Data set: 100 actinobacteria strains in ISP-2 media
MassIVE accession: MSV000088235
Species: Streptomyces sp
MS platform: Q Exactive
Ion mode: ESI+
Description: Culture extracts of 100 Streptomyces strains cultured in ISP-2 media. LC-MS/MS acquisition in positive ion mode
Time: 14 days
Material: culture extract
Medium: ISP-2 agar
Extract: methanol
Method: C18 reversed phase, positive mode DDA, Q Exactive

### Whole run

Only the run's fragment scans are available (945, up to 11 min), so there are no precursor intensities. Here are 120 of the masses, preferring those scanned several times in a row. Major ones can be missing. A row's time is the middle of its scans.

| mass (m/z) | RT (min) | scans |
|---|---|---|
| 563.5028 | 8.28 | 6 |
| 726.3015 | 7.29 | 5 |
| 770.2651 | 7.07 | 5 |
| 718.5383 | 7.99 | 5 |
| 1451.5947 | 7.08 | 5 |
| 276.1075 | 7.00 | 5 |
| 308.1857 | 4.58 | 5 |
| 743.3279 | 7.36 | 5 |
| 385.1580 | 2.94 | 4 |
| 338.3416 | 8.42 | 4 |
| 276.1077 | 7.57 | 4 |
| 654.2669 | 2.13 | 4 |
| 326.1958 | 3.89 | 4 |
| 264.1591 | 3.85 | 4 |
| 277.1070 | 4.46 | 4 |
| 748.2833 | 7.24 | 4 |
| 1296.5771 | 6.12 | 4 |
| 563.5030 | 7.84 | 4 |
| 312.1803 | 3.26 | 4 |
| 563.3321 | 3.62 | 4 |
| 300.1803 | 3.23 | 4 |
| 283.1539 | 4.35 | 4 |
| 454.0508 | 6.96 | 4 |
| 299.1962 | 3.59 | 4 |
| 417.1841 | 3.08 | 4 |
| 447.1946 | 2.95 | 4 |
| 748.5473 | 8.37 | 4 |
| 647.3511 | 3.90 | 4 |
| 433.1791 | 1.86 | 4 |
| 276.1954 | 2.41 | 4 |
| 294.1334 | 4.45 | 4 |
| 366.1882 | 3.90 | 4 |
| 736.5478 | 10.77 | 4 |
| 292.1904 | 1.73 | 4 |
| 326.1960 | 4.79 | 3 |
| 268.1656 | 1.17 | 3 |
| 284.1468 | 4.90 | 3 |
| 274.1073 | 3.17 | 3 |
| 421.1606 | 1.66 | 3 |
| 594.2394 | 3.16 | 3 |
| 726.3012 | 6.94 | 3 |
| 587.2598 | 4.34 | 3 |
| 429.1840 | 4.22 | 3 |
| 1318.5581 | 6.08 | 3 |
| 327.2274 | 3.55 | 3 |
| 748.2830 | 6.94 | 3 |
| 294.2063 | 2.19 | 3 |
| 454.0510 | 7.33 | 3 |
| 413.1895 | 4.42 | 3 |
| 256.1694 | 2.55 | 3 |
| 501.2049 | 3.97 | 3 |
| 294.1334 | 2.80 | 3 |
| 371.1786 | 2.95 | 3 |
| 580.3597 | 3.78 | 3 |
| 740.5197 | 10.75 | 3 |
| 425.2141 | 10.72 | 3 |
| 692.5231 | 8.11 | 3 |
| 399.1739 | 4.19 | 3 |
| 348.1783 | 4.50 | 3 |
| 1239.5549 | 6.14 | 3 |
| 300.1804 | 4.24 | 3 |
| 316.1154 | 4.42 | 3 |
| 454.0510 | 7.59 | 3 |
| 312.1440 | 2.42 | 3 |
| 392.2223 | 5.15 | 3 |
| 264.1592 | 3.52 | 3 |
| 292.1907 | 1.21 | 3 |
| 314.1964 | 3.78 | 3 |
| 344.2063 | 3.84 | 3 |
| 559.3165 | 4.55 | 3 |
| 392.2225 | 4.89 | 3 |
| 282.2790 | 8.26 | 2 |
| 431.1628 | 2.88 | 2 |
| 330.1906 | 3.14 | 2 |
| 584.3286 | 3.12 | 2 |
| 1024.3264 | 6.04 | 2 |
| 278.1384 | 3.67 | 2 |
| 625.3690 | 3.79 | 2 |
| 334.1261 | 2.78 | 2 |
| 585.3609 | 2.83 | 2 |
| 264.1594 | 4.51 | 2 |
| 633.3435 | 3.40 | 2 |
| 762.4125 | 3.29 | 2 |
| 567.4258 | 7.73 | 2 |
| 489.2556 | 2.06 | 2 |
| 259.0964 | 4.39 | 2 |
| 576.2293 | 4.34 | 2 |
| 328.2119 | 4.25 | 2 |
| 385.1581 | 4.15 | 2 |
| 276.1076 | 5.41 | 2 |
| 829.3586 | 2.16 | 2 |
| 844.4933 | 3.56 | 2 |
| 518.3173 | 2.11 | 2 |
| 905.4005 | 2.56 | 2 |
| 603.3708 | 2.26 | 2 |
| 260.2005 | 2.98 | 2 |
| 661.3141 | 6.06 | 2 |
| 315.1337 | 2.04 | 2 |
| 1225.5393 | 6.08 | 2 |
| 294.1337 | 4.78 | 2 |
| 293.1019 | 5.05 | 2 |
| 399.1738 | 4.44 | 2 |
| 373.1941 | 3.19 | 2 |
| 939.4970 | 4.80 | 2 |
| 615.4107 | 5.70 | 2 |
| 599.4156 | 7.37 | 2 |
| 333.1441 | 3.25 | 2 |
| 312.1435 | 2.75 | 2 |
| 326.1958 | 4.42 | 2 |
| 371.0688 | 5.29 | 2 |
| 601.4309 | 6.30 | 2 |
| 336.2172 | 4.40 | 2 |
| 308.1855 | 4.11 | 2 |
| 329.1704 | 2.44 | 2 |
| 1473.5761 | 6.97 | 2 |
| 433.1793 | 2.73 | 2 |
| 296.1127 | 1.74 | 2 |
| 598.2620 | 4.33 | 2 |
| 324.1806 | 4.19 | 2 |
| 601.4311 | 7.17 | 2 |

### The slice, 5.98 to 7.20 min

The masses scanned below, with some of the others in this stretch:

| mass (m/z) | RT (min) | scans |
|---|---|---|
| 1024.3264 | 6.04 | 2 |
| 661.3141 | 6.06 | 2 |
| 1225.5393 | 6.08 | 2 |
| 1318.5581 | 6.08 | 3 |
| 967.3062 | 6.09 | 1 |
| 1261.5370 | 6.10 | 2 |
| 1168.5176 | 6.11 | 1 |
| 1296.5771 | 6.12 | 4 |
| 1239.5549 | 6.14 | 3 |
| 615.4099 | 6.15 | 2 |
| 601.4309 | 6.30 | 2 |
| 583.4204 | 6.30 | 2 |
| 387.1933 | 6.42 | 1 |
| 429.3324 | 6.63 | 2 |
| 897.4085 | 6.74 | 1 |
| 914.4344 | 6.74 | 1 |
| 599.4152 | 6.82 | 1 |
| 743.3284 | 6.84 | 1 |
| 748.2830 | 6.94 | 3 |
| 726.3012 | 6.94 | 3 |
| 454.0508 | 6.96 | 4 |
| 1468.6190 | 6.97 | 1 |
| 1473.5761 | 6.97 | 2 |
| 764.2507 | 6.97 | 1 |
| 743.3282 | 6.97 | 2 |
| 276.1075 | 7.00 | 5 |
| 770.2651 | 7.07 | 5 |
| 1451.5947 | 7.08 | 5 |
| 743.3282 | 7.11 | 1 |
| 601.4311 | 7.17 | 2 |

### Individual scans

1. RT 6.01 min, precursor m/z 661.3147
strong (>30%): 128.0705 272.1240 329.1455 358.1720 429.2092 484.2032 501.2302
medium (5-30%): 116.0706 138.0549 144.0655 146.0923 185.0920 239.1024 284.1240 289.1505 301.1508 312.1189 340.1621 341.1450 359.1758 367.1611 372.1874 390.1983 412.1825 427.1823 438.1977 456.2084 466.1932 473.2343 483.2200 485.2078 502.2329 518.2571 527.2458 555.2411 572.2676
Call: Ion C26H45N8O12+, likely [M+H]+ of C26H44N8O12; structure open. Estimated probability 0.95. Class: Carboxylic acids and derivatives.
Peaks: 116.0706 = C5H10NO2+; 128.0705 = C6H10NO2+; 138.0549 = C7H8NO2+; 144.0655 = C6H10NO3+; 146.0923 = C5H12N3O2+; 185.0920 = C8H13N2O3+; 239.1024 = C11H15N2O4+; 340.1621 = C14H22N5O5+; 484.2032 = C20H30N5O9+; 527.2458 = C22H35N6O9+; 555.2411 = C23H35N6O10+; 572.2676 = C23H38N7O10+ loss of C3H7NO2

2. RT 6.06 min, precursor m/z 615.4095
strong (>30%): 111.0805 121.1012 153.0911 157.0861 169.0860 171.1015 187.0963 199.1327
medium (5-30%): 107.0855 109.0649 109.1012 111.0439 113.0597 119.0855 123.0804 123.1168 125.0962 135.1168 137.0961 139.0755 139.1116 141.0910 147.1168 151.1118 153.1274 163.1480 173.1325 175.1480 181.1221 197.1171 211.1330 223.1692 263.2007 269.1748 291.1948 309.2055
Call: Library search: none. Candidate ion formulas, none certain: C33H59O10+, score 0.74. If right, neutral C33H58O10, [M+H]+. Assuming C33H59O10+: peaks explained: 309.2055 C18H29O4+, 291.1948 C18H27O3+, 269.1748 C15H25O4+, 263.2007 C17H27O2+, 223.1692 C14H23O2+, 211.1330 C12H19O3+, 199.1327 C11H19O3+, 197.1171 C11H17O3+, 187.0963 C9H15O4+, 181.1221 C11H17O2+, 175.1480 C13H19+, 173.1325 C13H17+, 171.1015 C9H15O3+, 169.0860 C9H13O3+, 163.1480 C12H19+, 157.0861 C8H13O3+, 153.1274 C10H17O+, 153.0911 C9H13O2+, 151.1118 C10H15O+, 147.1168 C11H15+, 141.0910 C8H13O2+, 139.1116 C9H15O+, 139.0755 C8H11O2+, 137.0961 C9H13O+, 135.1168 C10H15+, 125.0962 C8H13O+, 123.1168 C9H15+, 123.0804 C8H11O+, 121.1012 C9H13+, 119.0855 C9H11+, 113.0597 C6H9O2+, 111.0805 C7H11O+, 111.0439 C6H7O2+, 109.1012 C8H13+, 109.0649 C7H9O+, 107.0855 C8H11+.

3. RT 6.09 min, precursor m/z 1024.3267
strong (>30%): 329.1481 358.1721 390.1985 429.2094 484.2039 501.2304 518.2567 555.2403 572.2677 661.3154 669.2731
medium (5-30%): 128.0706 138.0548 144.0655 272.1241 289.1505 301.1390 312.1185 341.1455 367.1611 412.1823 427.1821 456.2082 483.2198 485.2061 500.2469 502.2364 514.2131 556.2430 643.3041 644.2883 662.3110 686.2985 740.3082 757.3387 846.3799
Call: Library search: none. Formula: undetermined. Fragments with one fitting formula: 144.0655 C6H10NO3+.

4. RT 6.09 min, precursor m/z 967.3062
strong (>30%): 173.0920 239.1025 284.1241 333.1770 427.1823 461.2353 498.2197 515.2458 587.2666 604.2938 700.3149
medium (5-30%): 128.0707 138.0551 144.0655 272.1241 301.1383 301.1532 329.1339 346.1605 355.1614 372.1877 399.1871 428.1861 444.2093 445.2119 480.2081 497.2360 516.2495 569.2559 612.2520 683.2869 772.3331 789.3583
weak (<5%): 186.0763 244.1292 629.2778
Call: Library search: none. Formula: undetermined. Fragments with one fitting formula: 173.0920 C7H13N2O3+, 144.0655 C6H10NO3+, 138.0551 C7H8NO2+, 128.0707 C6H10NO2+.

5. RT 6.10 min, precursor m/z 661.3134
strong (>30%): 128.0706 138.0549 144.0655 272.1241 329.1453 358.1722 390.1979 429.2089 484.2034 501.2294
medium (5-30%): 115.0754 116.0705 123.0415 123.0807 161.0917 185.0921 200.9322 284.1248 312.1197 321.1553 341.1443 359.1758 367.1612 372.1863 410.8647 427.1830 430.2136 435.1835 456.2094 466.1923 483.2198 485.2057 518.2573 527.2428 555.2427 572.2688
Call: Ion C26H45N8O12+, likely [M+H]+ of C26H44N8O12; structure open. Estimated probability 0.93.
Peaks: 115.0754 = C6H11O2+; 116.0705 = C5H10NO2+; 123.0807 = C8H11O+; 128.0706 = C6H10NO2+; 138.0549 = C7H8NO2+; 144.0655 = C6H10NO3+; 161.0917 = C6H13N2O3+; 185.0921 = C8H13N2O3+; 435.1835 = C15H27N6O9+; 484.2034 = C20H30N5O9+; 501.2294 = C20H33N6O9+; 527.2428 = C17H35N8O11+; 555.2427 = C23H35N6O10+; 572.2688 = C23H38N7O10+ loss of C3H7NO2

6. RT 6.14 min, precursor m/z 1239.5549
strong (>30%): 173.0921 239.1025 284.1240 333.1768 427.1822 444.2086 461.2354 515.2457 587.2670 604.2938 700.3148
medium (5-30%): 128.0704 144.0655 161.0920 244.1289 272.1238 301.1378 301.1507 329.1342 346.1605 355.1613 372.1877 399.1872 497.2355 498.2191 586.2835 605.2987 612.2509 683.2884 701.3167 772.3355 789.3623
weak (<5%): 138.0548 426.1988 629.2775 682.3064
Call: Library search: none. Formula: undetermined. Fragments with one fitting formula: 173.0921 C7H13N2O3+, 161.0920 C6H13N2O3+, 144.0655 C6H10NO3+.

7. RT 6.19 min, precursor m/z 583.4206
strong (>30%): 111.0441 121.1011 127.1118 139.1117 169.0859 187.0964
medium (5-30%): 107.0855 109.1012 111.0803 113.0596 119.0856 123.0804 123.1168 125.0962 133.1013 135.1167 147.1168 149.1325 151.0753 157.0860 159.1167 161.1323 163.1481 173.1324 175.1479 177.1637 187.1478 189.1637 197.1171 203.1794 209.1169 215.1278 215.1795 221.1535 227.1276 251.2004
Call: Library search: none. Candidate ion formulas, none certain: C33H59O8+, score 0.79. If right, neutral C33H58O8, [M+H]+. Assuming C33H59O8+: assigned ions: 251.2004 C16H27O2+, 227.1276 C12H19O4+, 221.1535 C14H21O2+, 215.1795 C16H23+, 215.1278 C11H19O4+, 209.1169 C12H17O3+, 203.1794 C15H23+, 197.1171 C11H17O3+, 189.1637 C14H21+, 187.1478 C14H19+, 187.0964 C9H15O4+, 177.1637 C13H21+, 175.1479 C13H19+, 173.1324 C13H17+, 169.0859 C9H13O3+, 163.1481 C12H19+, 161.1323 C12H17+, 159.1167 C12H15+, 157.0860 C8H13O3+, 151.0753 C9H11O2+, 149.1325 C11H17+, 147.1168 C11H15+, 139.1117 C9H15O+, 135.1167 C10H15+, 133.1013 C10H13+, 127.1118 C8H15O+, 125.0962 C8H13O+, 123.1168 C9H15+, 123.0804 C8H11O+, 121.1011 C9H13+, 119.0856 C9H11+, 113.0596 C6H9O2+, 111.0803 C7H11O+, 111.0441 C6H7O2+, 109.1012 C8H13+, 107.0855 C8H11+.

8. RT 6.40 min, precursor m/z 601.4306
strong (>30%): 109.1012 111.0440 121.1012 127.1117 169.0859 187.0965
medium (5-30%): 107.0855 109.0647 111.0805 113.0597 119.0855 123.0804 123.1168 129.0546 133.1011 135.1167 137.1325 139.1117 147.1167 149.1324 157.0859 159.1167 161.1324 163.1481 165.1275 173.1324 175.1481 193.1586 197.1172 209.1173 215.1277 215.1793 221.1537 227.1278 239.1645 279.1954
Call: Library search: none. Candidate ion formulas, none certain: C33H61O9+, score 0.76. If right, neutral C33H60O9, [M+H]+. Assuming C33H61O9+: assigned product ions: 279.1954 C17H27O3+, 239.1645 C14H23O3+, 227.1278 C12H19O4+, 221.1537 C14H21O2+, 215.1793 C16H23+, 215.1277 C11H19O4+, 209.1173 C12H17O3+, 197.1172 C11H17O3+, 193.1586 C13H21O+, 187.0965 C9H15O4+, 175.1481 C13H19+, 173.1324 C13H17+, 169.0859 C9H13O3+, 165.1275 C11H17O+, 163.1481 C12H19+, 161.1324 C12H17+, 159.1167 C12H15+, 157.0859 C8H13O3+, 149.1324 C11H17+, 147.1167 C11H15+, 139.1117 C9H15O+, 137.1325 C10H17+, 135.1167 C10H15+, 133.1011 C10H13+, 129.0546 C6H9O3+, 127.1117 C8H15O+, 123.1168 C9H15+, 123.0804 C8H11O+, 121.1012 C9H13+, 119.0855 C9H11+, 113.0597 C6H9O2+, 111.0805 C7H11O+, 111.0440 C6H7O2+, 109.1012 C8H13+, 109.0647 C7H9O+, 107.0855 C8H11+.

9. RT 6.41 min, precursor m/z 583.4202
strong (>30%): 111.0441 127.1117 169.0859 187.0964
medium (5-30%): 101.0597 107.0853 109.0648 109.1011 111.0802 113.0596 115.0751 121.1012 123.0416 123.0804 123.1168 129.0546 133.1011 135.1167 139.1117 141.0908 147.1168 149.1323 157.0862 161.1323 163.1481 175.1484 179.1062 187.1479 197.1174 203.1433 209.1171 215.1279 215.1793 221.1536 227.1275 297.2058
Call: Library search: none. Candidate ion formulas, none certain: C33H59O8+, score 0.80. If right, neutral C33H58O8, [M+H]+. Assuming C33H59O8+: fragments: 297.2058 C17H29O4+, 227.1275 C12H19O4+, 221.1536 C14H21O2+, 215.1793 C16H23+, 215.1279 C11H19O4+, 209.1171 C12H17O3+, 203.1433 C14H19O+, 197.1174 C11H17O3+, 187.1479 C14H19+, 187.0964 C9H15O4+, 179.1062 C11H15O2+, 175.1484 C13H19+, 169.0859 C9H13O3+, 163.1481 C12H19+, 161.1323 C12H17+, 157.0862 C8H13O3+, 149.1323 C11H17+, 147.1168 C11H15+, 141.0908 C8H13O2+, 139.1117 C9H15O+, 135.1167 C10H15+, 133.1011 C10H13+, 129.0546 C6H9O3+, 127.1117 C8H15O+, 123.1168 C9H15+, 123.0804 C8H11O+, 121.1012 C9H13+, 115.0751 C6H11O2+, 113.0596 C6H9O2+, 111.0802 C7H11O+, 111.0441 C6H7O2+, 109.1011 C8H13+, 109.0648 C7H9O+, 107.0853 C8H11+, 101.0597 C5H9O2+.

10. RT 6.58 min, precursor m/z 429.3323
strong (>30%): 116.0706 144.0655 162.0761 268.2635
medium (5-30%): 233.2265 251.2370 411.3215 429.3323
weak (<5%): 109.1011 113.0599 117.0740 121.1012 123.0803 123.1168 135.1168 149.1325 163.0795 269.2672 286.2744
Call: Ion C23H45N2O5+, likely [M+H]+ of C23H44N2O5; structure open. Estimated probability 0.93.
Peaks: 116.0706 = C5H10NO2+; 144.0655 = C6H10NO3+; 162.0761 = C6H12NO4+; 233.2265 = C17H29+; 251.2370 = C17H31O+; 268.2635 = C17H34NO+; 411.3215 = C23H43N2O4+ loss of H2O; 429.3323 = C23H45N2O5+ (precursor)

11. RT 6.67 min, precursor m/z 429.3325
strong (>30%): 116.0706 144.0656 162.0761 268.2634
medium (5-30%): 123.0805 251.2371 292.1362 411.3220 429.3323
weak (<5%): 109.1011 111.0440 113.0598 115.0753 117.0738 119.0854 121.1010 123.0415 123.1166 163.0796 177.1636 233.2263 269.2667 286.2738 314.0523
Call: Ion C23H45N2O5+, likely [M+H]+ of C23H44N2O5; structure open. Estimated probability 0.92.
Peaks: 116.0706 = C5H10NO2+; 123.0805 = C8H11O+; 144.0656 = C6H10NO3+; 162.0761 = C6H12NO4+; 233.2263 = C17H29+; 251.2371 = C17H31O+; 268.2634 = C17H34NO+; 286.2738 = C17H36NO2+; 411.3220 = C23H43N2O4+ loss of H2O; 429.3323 = C23H45N2O5+ (precursor)

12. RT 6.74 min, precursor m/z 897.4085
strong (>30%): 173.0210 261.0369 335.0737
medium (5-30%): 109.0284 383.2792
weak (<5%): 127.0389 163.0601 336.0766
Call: Ion formula probably C37H70O22P+. Estimated probability 0.61.
Peaks: 109.0284 = C6H5O2+; 127.0389 = C6H7O3+; 173.0210 = C3H10O6P+; 261.0369 = C6H14O9P+; 335.0737 = C9H20O11P+; 383.2792 = C22H39O5+
Possible structures for C37H69O22P [M+H]+ (probability): LPIM2(16:0/0:0), CCCCCCCCCCCCCCCC(=O)OCC(O)COP(=O)(O)OC1C(OC2OC(CO)C(O)C(O)C2O)C(O)C(O)C(O)C1OC1OC(CO)C(O)C(O)C1O, p=0.37; none of these, p=0.63

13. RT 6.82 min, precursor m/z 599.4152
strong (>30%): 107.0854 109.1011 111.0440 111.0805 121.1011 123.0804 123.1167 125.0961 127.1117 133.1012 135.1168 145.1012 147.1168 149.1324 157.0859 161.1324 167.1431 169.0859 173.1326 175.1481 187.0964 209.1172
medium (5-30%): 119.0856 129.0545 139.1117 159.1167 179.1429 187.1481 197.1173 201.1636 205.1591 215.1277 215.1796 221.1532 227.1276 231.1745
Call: Ion formula probably C33H59O9+. Estimated probability 0.64.
Peaks: 107.0854 = C8H11+; 109.1011 = C8H13+; 111.0440 = C6H7O2+; 111.0805 = C7H11O+; 119.0856 = C9H11+; 121.1011 = C9H13+; 123.0804 = C8H11O+; 123.1167 = C9H15+; 125.0961 = C8H13O+; 127.1117 = C8H15O+; 129.0545 = C6H9O3+; 133.1012 = C10H13+; 135.1168 = C10H15+; 139.1117 = C9H15O+; 145.1012 = C11H13+; 147.1168 = C11H15+; 149.1324 = C11H17+; 157.0859 = C8H13O3+; 159.1167 = C12H15+; 161.1324 = C12H17+; 167.1431 = C11H19O+; 169.0859 = C9H13O3+; 173.1326 = C13H17+; 175.1481 = C13H19+; 179.1429 = C12H19O+; 187.0964 = C9H15O4+; 187.1481 = C14H19+; 197.1173 = C11H17O3+; 201.1636 = C15H21+; 205.1591 = C14H21O+; 209.1172 = C12H17O3+; 215.1277 = C11H19O4+; 215.1796 = C16H23+; 221.1532 = C14H21O2+; 227.1276 = C12H19O4+; 231.1745 = C16H23O+

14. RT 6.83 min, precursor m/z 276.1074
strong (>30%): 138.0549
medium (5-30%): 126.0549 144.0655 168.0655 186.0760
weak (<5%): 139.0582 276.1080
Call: Composition C11H18NO7+; not identified further. Estimated probability 1.00.
Peaks: 126.0549 = C6H8NO2+; 138.0549 = C7H8NO2+; 144.0655 = C6H10NO3+; 168.0655 = C8H10NO3+; 186.0760 = C8H12NO4+ loss of C3H6O3; 276.1080 = C11H18NO7+ (precursor)

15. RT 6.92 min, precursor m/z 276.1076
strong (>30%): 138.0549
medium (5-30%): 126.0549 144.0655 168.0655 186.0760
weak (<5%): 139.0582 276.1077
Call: Composition C11H18NO7+; not identified further. Estimated probability 1.00.
Peaks: 126.0549 = C6H8NO2+; 138.0549 = C7H8NO2+; 144.0655 = C6H10NO3+; 168.0655 = C8H10NO3+; 186.0760 = C8H12NO4+ loss of C3H6O3; 276.1077 = C11H18NO7+ (precursor)

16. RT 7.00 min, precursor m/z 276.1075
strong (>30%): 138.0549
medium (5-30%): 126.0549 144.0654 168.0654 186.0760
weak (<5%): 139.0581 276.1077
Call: Composition C11H18NO7+; not identified further. Estimated probability 1.00. Class: Organooxygen compounds.
Peaks: 126.0549 = C6H8NO2+; 138.0549 = C7H8NO2+; 144.0654 = C6H10NO3+; 168.0654 = C8H10NO3+; 186.0760 = C8H12NO4+ loss of C3H6O3; 276.1077 = C11H18NO7+ (precursor)

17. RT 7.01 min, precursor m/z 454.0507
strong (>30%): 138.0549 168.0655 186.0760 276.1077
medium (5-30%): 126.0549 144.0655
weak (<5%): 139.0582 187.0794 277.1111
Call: Ion C11H22NO14P2+, likely [M+H]+ of C11H21NO14P2; structure open. Estimated probability 0.71.
Peaks: 126.0549 = C6H8NO2+; 138.0549 = C7H8NO2+; 144.0655 = C6H10NO3+; 168.0655 = C8H10NO3+; 186.0760 = C8H12NO4+
Possible structures for C11H21NO14P2 [M+H]+ (probability): CC(=O)NC1C(OP(=O)(O)OP(=O)(O)O)OC(CO)C(O)C1OC(C)C(=O)O, p=0.45; none of these, p=0.55

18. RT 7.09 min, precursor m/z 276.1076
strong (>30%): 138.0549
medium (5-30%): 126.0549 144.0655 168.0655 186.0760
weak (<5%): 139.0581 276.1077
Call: Composition C11H18NO7+; not identified further. Estimated probability 1.00.
Peaks: 126.0549 = C6H8NO2+; 138.0549 = C7H8NO2+; 144.0655 = C6H10NO3+; 168.0655 = C8H10NO3+; 186.0760 = C8H12NO4+ loss of C3H6O3; 276.1077 = C11H18NO7+ (precursor)

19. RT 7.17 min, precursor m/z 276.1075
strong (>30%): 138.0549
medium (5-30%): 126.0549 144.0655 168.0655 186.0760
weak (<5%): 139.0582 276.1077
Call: Composition C11H18NO7+; not identified further. Estimated probability 1.00. Class: Organooxygen compounds.
Peaks: 126.0549 = C6H8NO2+; 138.0549 = C7H8NO2+; 144.0655 = C6H10NO3+; 168.0655 = C8H10NO3+; 186.0760 = C8H12NO4+ loss of C3H6O3; 276.1077 = C11H18NO7+ (precursor)

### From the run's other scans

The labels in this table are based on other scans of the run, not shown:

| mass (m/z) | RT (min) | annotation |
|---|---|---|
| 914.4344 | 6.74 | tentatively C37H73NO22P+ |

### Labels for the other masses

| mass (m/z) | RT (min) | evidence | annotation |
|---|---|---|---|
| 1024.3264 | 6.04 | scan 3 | unknown |
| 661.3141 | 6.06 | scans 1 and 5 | probably C26H44N8O12 [M+H]+ |
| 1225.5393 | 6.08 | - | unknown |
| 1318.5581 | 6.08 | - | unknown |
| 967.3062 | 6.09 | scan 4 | unknown |
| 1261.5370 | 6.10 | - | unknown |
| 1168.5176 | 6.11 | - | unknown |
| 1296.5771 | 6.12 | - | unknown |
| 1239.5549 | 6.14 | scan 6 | unknown |
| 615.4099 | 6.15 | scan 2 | unknown |
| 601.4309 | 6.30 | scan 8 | unknown |
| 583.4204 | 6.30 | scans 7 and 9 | unknown |
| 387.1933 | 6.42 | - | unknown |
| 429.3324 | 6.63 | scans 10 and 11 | probably C23H44N2O5 [M+H]+ |
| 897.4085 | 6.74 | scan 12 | tentatively C37H70O22P+ |
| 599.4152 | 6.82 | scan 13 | tentatively C33H59O9+ |
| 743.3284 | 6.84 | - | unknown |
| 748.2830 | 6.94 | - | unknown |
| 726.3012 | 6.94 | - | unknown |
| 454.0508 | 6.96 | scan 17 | probably C11H21NO14P2 [M+H]+ |
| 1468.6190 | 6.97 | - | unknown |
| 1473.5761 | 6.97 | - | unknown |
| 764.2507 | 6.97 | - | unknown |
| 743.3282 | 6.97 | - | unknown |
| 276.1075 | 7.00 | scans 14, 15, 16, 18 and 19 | C11H18NO7+ |
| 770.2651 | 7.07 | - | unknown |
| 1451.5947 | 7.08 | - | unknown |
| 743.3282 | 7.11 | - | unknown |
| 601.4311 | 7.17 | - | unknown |